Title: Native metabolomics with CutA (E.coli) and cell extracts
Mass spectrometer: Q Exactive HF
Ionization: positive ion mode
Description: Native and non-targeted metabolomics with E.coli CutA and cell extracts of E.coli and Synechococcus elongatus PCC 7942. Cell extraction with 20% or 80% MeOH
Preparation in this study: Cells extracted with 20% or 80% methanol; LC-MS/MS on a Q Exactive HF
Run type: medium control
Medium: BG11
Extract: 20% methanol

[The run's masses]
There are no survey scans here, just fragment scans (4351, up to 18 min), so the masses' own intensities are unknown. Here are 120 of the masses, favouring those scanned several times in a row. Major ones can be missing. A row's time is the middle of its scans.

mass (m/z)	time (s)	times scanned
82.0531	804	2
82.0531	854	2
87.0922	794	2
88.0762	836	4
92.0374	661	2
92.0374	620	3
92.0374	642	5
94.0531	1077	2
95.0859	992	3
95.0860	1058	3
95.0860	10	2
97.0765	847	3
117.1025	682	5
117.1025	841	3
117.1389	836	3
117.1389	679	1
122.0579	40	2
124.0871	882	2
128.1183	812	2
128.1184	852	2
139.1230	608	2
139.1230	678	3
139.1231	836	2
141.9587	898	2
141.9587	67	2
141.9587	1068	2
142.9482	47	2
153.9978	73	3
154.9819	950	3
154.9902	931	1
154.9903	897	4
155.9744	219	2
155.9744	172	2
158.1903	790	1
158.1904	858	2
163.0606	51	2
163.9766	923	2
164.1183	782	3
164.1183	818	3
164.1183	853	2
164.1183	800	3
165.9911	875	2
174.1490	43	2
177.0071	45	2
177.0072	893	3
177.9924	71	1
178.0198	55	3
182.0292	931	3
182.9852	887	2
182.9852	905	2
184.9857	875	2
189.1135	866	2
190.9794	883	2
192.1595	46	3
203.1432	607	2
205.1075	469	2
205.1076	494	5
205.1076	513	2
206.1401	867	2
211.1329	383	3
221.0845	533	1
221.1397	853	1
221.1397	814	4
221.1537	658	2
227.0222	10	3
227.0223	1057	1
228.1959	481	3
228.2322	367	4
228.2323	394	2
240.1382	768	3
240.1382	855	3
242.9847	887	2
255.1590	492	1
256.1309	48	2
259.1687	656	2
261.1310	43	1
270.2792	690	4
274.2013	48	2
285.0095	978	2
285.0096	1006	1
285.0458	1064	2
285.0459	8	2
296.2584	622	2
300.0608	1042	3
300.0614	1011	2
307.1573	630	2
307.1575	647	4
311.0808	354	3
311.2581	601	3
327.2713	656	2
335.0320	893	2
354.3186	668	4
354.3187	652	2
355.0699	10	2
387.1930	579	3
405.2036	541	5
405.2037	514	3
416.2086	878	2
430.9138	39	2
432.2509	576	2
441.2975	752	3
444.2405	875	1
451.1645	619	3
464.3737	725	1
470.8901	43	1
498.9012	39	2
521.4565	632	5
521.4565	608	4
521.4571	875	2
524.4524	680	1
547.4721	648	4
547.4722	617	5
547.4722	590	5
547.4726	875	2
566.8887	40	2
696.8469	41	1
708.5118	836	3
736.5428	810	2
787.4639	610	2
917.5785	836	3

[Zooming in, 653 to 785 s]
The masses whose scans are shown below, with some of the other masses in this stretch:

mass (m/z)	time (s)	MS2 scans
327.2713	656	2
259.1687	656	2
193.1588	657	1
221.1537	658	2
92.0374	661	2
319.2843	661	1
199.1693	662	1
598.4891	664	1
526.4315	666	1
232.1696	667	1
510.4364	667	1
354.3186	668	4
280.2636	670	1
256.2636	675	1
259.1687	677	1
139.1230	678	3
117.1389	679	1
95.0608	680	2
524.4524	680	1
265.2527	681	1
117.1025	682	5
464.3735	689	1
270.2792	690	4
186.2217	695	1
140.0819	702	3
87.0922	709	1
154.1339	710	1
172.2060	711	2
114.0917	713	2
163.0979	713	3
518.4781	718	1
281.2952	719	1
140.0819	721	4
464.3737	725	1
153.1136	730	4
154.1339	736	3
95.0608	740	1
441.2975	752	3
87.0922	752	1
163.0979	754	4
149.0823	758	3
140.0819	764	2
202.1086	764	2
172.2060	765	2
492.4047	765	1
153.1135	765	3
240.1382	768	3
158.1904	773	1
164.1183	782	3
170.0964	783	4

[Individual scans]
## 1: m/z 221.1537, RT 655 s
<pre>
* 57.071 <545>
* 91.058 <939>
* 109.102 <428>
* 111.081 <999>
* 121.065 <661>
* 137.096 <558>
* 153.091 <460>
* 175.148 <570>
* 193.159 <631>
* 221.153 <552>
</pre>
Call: Composition C14H21O2+; not identified further. Estimated probability 1.00.
Assigned peaks:
- 221.153 precursor
- 193.159 C13H21O+
- 175.148 C13H19+
- 153.091 C9H13O2+
- 137.096 C9H13O+
- 121.065 C8H9O+
- 111.081 C7H11O+
- 109.102 C8H13+
- 57.071 C4H9+

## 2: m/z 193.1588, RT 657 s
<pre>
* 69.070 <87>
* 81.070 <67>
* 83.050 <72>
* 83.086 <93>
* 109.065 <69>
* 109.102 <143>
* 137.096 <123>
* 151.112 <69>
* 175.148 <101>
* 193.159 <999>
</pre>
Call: Composition C13H21O+; not identified further. Possibly formed in the source. Estimated probability 1.00.
Assigned peaks:
- 193.159 precursor
- 175.148 C13H19+
- 151.112 C10H15O+
- 137.096 C9H13O+
- 109.102 C8H13+
- 109.065 C7H9O+
- 83.086 C6H11+
- 83.050 C5H7O+
- 81.070 C6H9+
- 69.070 C5H9+

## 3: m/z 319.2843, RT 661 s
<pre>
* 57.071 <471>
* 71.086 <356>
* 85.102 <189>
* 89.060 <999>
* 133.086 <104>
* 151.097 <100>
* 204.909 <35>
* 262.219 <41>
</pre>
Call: Triethylene Glycol Monododecyl Ether, C18H38O4, [M+H]+, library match (level 2). SMILES CCCCCCCCCCCCOCCOCCOCCO Branching and double-bond position are not determined by this spectrum.
Assigned peaks:
- 151.097 C6H15O4+
- 85.102 C6H13+
- 71.086 C5H11+
- 57.071 C4H9+

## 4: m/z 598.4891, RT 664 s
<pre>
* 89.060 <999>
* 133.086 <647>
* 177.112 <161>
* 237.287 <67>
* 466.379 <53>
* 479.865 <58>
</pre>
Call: Likely formula C31H64O9 ([M+NH4]+, ion C31H68NO9+). Estimated probability 0.91. Likely class: Organooxygen compounds. This scan alone may not settle the call.
Possible structures for C31H64O9 [M+NH4]+ (probability):
- CCCCCCCCCCCCCCCOCCOCCOCCOCCOCCOCCOCCOCCO (43%)
- CC(C)CCCC(C)CCCC(C)CCOCCOCCOCCOCCOCCOCCOCCOCCO (5%)
- CCCCCCCCCCCCCOCC(C)OCC(C)OCCOCCOCCOCCOCCOCCO (3%)
- other (49%)

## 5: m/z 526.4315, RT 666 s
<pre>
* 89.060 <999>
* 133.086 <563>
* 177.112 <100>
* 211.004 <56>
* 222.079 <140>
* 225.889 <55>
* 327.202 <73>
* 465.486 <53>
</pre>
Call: Likely formula C27H56O8 ([M+NH4]+, ion C27H60NO8+). Estimated probability 0.96. Likely class: Organooxygen compounds.
Assigned peaks:
- 327.202 C14H31O8+
Possible structures for C27H56O8 [M+NH4]+ (probability):
- CCCCCCCCCCCCCOCCOCCOCCOCCOCCOCCOCCO (19%)
- CCCCCCCCCCCC(C)OCCOCCOCCOCCOCCOCCOCCO (in silico) (10%)
- other (71%)

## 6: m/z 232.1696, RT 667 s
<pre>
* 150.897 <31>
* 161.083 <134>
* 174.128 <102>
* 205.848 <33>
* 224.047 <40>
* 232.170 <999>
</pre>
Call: Likely formula C15H21NO ([M+H]+, ion C15H22NO+). Estimated probability 0.75.
Assigned peaks:
- 232.170 precursor
- 174.128 C12H16N+
- 161.083 C10H11NO+•

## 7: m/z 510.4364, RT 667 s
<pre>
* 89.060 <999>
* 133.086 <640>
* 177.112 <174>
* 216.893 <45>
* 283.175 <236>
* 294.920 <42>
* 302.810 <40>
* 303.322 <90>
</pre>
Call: Likely formula C27H56O7 ([M+NH4]+, ion C27H60NO7+). Estimated probability 0.94.
Assigned peaks:
- 283.175 C12H27O7+
Possible structures for C27H56O7 [M+NH4]+ (probability):
- CCCCCCCCCCCCCCCOCCOCCOCCOCCOCCOCCO (36%)
- CCCCCCCCCCCCCC(C)OCCOCCOCCOCCOCCOCCO (in silico) (7%)
- other (57%)

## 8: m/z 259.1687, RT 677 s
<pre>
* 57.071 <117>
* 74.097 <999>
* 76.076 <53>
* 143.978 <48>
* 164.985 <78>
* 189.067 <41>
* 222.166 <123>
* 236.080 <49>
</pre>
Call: By mass alone: 74.097 C4H12N+.

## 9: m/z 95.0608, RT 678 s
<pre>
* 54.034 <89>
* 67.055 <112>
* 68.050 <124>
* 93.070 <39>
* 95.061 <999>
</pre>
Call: Composition C5H7N2+; not identified further. Estimated probability 0.92.
Assigned peaks:
- 95.061 precursor
- 68.050 C4H6N+
- 54.034 C3H4N+

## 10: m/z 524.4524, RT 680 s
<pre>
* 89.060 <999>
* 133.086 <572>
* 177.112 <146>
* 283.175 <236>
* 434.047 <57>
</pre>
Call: Likely formula C28H58O7 ([M+NH4]+, ion C28H62NO7+). Estimated probability 0.93.
Possible structures for C28H58O7 [M+NH4]+ (probability):
- CCCCCCCCCCCCCCCCOCCOCCOCCOCCOCCOCCO (45%)
- CCCCCCCCCCCCCCC(C)OCCOCCOCCOCCOCCOCCO (in silico) (4%)
- other (51%)

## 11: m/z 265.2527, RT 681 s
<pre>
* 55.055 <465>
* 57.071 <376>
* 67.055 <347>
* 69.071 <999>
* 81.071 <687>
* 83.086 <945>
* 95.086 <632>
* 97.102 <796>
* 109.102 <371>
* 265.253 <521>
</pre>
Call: Likely formula C18H34O2 ([M+H-H2O]+, ion C18H33O+). Estimated probability 0.93. Likely class: Fatty Acyls.
Assigned peaks:
- 265.253 precursor
- 109.102 C8H13+
- 97.102 C7H13+
- 95.086 C7H11+
- 83.086 C6H11+
- 81.071 C6H9+
- 69.071 C5H9+
- 67.055 C5H7+
- 57.071 C4H9+
- 55.055 C4H7+

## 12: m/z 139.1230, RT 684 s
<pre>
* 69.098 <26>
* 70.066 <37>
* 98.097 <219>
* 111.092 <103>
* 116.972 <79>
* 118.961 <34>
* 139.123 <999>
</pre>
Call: Tentative composition C8H15N2+. Estimated probability 0.60.
Assigned peaks:
- 139.123 precursor
- 111.092 C6H11N2+
- 98.097 C6H12N+
- 70.066 C4H8N+

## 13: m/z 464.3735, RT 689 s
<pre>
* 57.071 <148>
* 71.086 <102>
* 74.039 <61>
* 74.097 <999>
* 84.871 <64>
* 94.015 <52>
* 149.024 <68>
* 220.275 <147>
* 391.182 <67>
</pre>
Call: Tentative composition C28H50NO4+. Estimated probability 0.78.
Assigned peaks:
- 149.024 C8H5O3+
- 74.097 C4H12N+
- 71.086 C5H11+
- 57.071 C4H9+

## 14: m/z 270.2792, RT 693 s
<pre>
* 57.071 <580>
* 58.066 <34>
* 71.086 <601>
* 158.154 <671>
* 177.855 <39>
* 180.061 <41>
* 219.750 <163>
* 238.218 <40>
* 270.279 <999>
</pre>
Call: Likely formula C17H35NO ([M+H]+, ion C17H36NO+). Estimated probability 0.97.
Assigned peaks:
- 270.279 precursor
- 158.154 C9H20NO+
- 71.086 C5H11+
- 58.066 C3H8N+
- 57.071 C4H9+
Possible structures for C17H35NO [M+H]+ (probability):
- N,N-bis(2-ethylhexyl)formamide, CCCCC(CC)CN(C=O)CC(CC)CCCC (22%)
- N,N-dioctylformamide, CCCCCCCCN(C=O)CCCCCCCC (6%)
- N-octylnonanamide, CCCCCCCCNC(=O)CCCCCCCC (4%)
- other (68%)

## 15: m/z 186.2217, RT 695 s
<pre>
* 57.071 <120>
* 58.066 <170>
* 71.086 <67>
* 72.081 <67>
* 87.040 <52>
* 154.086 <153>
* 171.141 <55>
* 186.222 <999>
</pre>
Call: Composition C12H28N+; not identified further. Estimated probability 1.00. Likely class: Organonitrogen compounds.
Assigned peaks:
- 186.222 precursor
- 72.081 C4H10N+
- 71.086 C5H11+
- 58.066 C3H8N+
- 57.071 C4H9+

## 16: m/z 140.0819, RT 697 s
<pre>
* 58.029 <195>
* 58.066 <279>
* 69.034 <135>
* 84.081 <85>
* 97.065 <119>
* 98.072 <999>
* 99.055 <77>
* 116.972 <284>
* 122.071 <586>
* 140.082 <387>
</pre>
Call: Likely formula C6H9N3O ([M+H]+, ion C6H10N3O+). Estimated probability 0.82.
Assigned peaks:
- 140.082 precursor
- 122.071 C6H8N3+
- 99.055 C4H7N2O+
- 98.072 C4H8N3+
- 84.081 C5H10N+
- 69.034 C4H5O+
- 58.066 C3H8N+
- 58.029 C2H4NO+

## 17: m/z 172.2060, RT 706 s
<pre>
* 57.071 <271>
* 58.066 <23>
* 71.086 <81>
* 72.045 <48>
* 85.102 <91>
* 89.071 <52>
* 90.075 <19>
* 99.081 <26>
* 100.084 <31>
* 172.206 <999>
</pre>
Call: Composition C11H26N+; not identified further. Estimated probability 1.00. Likely class: Organonitrogen compounds.
Assigned peaks:
- 172.206 precursor
- 85.102 C6H13+
- 71.086 C5H11+
- 58.066 C3H8N+
- 57.071 C4H9+

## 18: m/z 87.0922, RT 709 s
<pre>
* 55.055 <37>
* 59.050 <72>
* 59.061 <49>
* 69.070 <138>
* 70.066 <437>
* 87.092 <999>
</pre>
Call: Likely formula C4H10N2 ([M+H]+, ion C4H11N2+). Estimated probability 0.75.
Assigned peaks:
- 87.092 precursor
- 70.066 C4H8N+
- 59.061 C2H7N2+

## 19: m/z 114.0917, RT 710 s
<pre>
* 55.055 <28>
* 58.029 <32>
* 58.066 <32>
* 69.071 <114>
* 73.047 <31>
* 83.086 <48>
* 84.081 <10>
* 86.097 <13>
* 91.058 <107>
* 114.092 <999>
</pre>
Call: Likely formula C6H11NO ([M+H]+, ion C6H12NO+). Estimated probability 0.96.
Assigned peaks:
- 114.092 precursor
- 86.097 C5H12N+
- 84.081 C5H10N+
- 69.071 C5H9+
- 58.066 C3H8N+
- 58.029 C2H4NO+
- 55.055 C4H7+
Possible structures for C6H11NO [M+H]+ (probability):
- N-Formylpiperidine, O=CN1CCCCC1 (37%)
- Caprolactam, OC1=NCCCCC1 (10%)
- other (53%)

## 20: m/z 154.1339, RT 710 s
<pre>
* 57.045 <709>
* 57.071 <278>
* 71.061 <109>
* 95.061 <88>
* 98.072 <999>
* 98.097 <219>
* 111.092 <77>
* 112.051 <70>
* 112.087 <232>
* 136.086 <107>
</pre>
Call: Likely formula C8H15N3 ([M+H]+, ion C8H16N3+). Estimated probability 0.94.
Assigned peaks:
- 112.087 C5H10N3+
- 111.092 C6H11N2+
- 98.097 C6H12N+
- 98.072 C4H8N3+
- 95.061 C5H7N2+
- 71.061 C3H7N2+
- 57.071 C4H9+
- 57.045 C2H5N2+

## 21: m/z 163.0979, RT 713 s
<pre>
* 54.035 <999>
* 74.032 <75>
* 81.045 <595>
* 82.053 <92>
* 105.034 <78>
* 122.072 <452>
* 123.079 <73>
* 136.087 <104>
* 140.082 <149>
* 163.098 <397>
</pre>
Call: Composition C8H11N4+; not identified further. Estimated probability 1.00.
Assigned peaks:
- 163.098 precursor
- 136.087 C7H10N3+
- 122.072 C6H8N3+
- 81.045 C4H5N2+
- 54.035 C3H4N+

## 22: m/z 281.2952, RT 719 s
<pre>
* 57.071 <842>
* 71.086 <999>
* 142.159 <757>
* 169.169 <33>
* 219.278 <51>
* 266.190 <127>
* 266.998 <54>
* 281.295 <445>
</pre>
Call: Likely formula C18H36N2 ([M+H]+, ion C18H37N2+). Estimated probability 0.98. Likely class: Organonitrogen compounds.
Assigned peaks:
- 281.295 precursor
- 142.159 C9H20N+
- 71.086 C5H11+
- 57.071 C4H9+

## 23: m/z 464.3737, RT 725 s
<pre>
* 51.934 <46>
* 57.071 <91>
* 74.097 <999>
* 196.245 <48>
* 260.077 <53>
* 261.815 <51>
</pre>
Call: Tentative composition C28H50NO4+. Estimated probability 0.86.
Assigned peaks:
- 74.097 C4H12N+
- 57.071 C4H9+

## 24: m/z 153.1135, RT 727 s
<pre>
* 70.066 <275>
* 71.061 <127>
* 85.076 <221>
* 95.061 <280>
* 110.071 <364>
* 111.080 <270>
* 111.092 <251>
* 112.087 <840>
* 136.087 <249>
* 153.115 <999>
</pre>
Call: Composition C7H13N4+; not identified further. Estimated probability 1.00.
Assigned peaks:
- 153.115 precursor
- 136.087 C7H10N3+
- 112.087 C5H10N3+
- 111.092 C6H11N2+
- 110.071 C5H8N3+
- 95.061 C5H7N2+
- 85.076 C4H9N2+
- 71.061 C3H7N2+
- 70.066 C4H8N+

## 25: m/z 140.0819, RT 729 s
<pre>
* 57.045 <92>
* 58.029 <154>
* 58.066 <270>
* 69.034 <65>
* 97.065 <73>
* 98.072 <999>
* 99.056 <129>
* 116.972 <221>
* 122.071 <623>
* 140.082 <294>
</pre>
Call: Composition C6H10N3O+; not identified further. Estimated probability 1.00. Likely class: Organonitrogen compounds.
Assigned peaks:
- 140.082 precursor
- 122.071 C6H8N3+
- 99.056 C4H7N2O+
- 98.072 C4H8N3+
- 69.034 C4H5O+
- 58.066 C3H8N+
- 58.029 C2H4NO+
- 57.045 C2H5N2+

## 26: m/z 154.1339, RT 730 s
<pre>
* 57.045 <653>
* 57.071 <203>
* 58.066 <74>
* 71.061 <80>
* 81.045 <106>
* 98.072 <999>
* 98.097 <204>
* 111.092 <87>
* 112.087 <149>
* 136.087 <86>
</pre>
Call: Likely formula C8H15N3 ([M+H]+, ion C8H16N3+). Estimated probability 0.94.
Assigned peaks:
- 112.087 C5H10N3+
- 111.092 C6H11N2+
- 98.097 C6H12N+
- 98.072 C4H8N3+
- 81.045 C4H5N2+
- 71.061 C3H7N2+
- 58.066 C3H8N+
- 57.071 C4H9+
- 57.045 C2H5N2+

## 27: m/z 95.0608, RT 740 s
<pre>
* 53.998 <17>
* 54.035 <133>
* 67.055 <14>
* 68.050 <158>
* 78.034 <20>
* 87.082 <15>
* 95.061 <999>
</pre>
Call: Composition C5H7N2+; not identified further. Estimated probability 1.00. Likely class: Organonitrogen compounds.
Assigned peaks:
- 95.061 precursor
- 78.034 C5H4N+
- 68.050 C4H6N+
- 54.035 C3H4N+

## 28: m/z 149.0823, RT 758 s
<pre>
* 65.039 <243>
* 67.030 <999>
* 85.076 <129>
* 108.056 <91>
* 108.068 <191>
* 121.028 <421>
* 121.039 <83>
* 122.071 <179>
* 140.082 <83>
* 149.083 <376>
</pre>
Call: Composition C7H9N4+; not identified further. Estimated probability 0.98.
Assigned peaks:
- 149.083 precursor
- 122.071 C6H8N3+
- 108.068 C6H8N2+•
- 108.056 C5H6N3+
- 67.030 C3H3N2+
- 65.039 C5H5+
Possible structures for C7H8N4 [M+H]+ (probability):
- (2,6-dimethylpyrimidin-4-yl)cyanamide, Cc1cc(NC#N)nc(C)n1 (40%)
- 5,7-dimethyl-[1,2,4]triazolo[1,5-a]pyrimidine, Cc1cc(C)n2ncnc2n1 (8%)
- (4,6-Dimethylpyrimidin-2-yl)cyanamide, Cc1cc(C)nc(NC#N)n1 (6%)
- other (46%)

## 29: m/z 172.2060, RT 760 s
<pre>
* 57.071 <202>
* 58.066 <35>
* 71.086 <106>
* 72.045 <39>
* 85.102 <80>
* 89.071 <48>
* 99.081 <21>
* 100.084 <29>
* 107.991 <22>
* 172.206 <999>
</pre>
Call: Likely formula C11H25N ([M+H]+, ion C11H26N+). Estimated probability 0.95. Likely class: Organonitrogen compounds.
Assigned peaks:
- 172.206 precursor
- 85.102 C6H13+
- 71.086 C5H11+
- 58.066 C3H8N+
- 57.071 C4H9+
Possible structures for C11H25N [M+H]+ (probability):
- N,N-dimethylnonan-1-amine, CCCCCCCCCN(C)C (5%)
- undecan-1-amine, CCCCCCCCCCCN (5%)
- N-ethylnonan-2-amine, CCCCCCCC(C)NCC (4%)
- other (86%)

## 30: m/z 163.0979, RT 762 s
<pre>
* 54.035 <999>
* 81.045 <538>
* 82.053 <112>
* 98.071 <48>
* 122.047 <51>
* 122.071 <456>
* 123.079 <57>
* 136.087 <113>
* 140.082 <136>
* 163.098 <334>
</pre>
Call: Composition C8H11N4+; not identified further. Estimated probability 1.00.
Assigned peaks:
- 163.098 precursor
- 136.087 C7H10N3+
- 122.071 C6H8N3+
- 98.071 C4H8N3+
- 81.045 C4H5N2+
- 54.035 C3H4N+

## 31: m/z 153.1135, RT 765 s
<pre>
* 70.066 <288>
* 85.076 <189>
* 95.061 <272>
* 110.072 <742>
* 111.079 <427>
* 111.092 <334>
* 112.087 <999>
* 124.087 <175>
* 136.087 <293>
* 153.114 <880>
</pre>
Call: Composition C7H13N4+; not identified further. Estimated probability 1.00.
Assigned peaks:
- 153.114 precursor
- 136.087 C7H10N3+
- 124.087 C6H10N3+
- 112.087 C5H10N3+
- 111.092 C6H11N2+
- 110.072 C5H8N3+
- 95.061 C5H7N2+
- 85.076 C4H9N2+
- 70.066 C4H8N+

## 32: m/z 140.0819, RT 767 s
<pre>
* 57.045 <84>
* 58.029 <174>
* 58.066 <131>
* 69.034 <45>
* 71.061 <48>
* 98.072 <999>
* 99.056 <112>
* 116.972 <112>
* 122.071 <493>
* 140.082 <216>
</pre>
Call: Likely formula C6H9N3O ([M+H]+, ion C6H10N3O+). Estimated probability 0.97. Likely class: Organonitrogen compounds.
Assigned peaks:
- 140.082 precursor
- 122.071 C6H8N3+
- 99.056 C4H7N2O+
- 98.072 C4H8N3+
- 71.061 C3H7N2+
- 69.034 C4H5O+
- 58.066 C3H8N+
- 58.029 C2H4NO+
- 57.045 C2H5N2+
Possible structures for C6H9N3O [M+H]+ (probability):
- N-(1-methylpyrazol-4-yl)acetamide, CC(=O)Nc1cnn(C)c1 (7%)
- N-(2-methyl-1H-imidazol-5-yl)acetamide, CC(=O)Nc1cnc(C)[nH]1 (6%)
- other (87%)

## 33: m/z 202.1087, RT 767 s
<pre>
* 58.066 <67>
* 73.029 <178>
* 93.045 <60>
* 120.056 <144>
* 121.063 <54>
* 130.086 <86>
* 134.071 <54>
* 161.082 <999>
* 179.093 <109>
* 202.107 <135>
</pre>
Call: Composition C10H12N5+; not identified further. Another ion of the same compound would help confirm this. Estimated probability 0.98.
Assigned peaks:
- 202.107 precursor
- 161.082 C8H9N4+
- 134.071 C7H8N3+
- 120.056 C6H6N3+
- 93.045 C5H5N2+
- 58.066 C3H8N+

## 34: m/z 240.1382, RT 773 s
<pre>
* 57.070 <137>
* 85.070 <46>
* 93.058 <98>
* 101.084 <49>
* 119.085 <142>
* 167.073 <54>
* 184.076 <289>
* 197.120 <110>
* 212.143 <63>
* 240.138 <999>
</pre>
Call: Formula C16H17NO ([M+H]+), rings plus double bonds: 9. No structure assigned.
Assigned peaks:
- 240.138 precursor
- 212.143 C15H18N+
- 197.120 C14H15N+•
- 184.076 C12H10NO+
- 167.073 C12H9N+•
- 119.085 C9H11+
- 93.058 C6H7N+•
- 57.070 C4H9+

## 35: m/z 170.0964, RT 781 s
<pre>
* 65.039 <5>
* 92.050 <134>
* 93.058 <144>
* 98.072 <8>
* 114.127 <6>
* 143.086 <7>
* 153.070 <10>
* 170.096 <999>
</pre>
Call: Neutral formula C12H11N ([M+H]+); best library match Diphenylamine, SMILES c1ccc(Nc2ccccc2)cc1. Class: Benzene and substituted derivatives.
Assigned peaks:
- 170.096 precursor
- 153.070 C12H9+
- 143.086 C11H11+
- 93.058 C6H7N+•
- 92.050 C6H6N+ (piece *Nc1ccccc1)
- 65.039 C5H5+

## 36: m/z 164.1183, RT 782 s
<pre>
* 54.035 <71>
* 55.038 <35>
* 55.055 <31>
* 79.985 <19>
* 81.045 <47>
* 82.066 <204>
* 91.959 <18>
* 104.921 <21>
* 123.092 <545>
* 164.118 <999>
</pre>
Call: Composition C9H14N3+; not identified further. Estimated probability 1.00.
Assigned peaks:
- 164.118 precursor
- 123.092 C7H11N2+
- 82.066 C5H8N+
- 81.045 C4H5N2+
- 55.055 C4H7+
- 54.035 C3H4N+

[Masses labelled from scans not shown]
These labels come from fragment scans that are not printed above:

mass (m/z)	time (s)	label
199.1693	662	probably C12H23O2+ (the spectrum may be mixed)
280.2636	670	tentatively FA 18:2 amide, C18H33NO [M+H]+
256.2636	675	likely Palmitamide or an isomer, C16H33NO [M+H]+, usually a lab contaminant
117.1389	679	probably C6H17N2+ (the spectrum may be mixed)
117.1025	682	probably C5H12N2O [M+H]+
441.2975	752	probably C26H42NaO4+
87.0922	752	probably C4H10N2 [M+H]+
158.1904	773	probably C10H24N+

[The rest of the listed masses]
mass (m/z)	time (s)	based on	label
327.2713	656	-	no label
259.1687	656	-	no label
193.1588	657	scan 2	C13H21O+
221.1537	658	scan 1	C14H21O2+
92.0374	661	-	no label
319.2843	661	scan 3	putatively Triethylene Glycol Monododecyl Ether or an isomer, C18H38O4 [M+H]+, usually a lab contaminant
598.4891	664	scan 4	probably C31H64O9 [M+NH4]+
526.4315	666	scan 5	probably C27H56O8 [M+NH4]+
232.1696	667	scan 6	probably C15H21NO [M+H]+
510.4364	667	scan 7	probably C27H56O7 [M+NH4]+
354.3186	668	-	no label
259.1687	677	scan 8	no label
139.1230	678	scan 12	tentatively C8H15N2+
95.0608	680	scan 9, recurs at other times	C5H7N2+ (perhaps background, or a peak's tail)
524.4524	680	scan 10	probably C28H58O7 [M+NH4]+
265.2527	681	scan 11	probably C18H34O2 [M+H-H2O]+
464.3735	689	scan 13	tentatively C28H50NO4+
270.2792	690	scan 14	probably C17H35NO [M+H]+
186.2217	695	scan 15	C12H28N+
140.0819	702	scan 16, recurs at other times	probably C6H9N3O [M+H]+ (perhaps background, or a peak's tail)
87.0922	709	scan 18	probably C4H10N2 [M+H]+
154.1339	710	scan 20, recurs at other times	probably C8H15N3 [M+H]+ (perhaps background, or a peak's tail)
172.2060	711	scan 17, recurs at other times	C11H26N+ (perhaps background, or a peak's tail)
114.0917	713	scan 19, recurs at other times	probably C6H11NO [M+H]+ (perhaps background, or a peak's tail)
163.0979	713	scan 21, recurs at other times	C8H11N4+ (perhaps background, or a peak's tail)
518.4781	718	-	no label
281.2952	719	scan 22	probably C18H36N2 [M+H]+
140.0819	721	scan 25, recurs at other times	C6H10N3O+ (perhaps background, or a peak's tail)
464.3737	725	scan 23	tentatively C28H50NO4+
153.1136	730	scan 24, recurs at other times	C7H13N4+ (perhaps background, or a peak's tail)
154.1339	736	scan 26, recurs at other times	probably C8H15N3 [M+H]+ (perhaps background, or a peak's tail)
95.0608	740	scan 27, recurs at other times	C5H7N2+ (perhaps background, or a peak's tail)
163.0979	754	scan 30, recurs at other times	C8H11N4+ (perhaps background, or a peak's tail)
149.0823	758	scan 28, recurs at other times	C7H9N4+ (perhaps background, or a peak's tail)
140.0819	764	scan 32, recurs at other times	probably C6H9N3O [M+H]+ (perhaps background, or a peak's tail)
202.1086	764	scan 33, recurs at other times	probably C10H12N5+ (perhaps background, or a peak's tail)
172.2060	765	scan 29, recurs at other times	probably C11H25N [M+H]+ (perhaps background, or a peak's tail)
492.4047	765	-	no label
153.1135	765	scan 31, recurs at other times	C7H13N4+ (perhaps background, or a peak's tail)
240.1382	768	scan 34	probably C16H17NO [M+H]+
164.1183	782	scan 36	C9H14N3+
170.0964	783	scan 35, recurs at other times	putatively Diphenylamine, C12H11N [M+H]+ (perhaps background, or a peak's tail)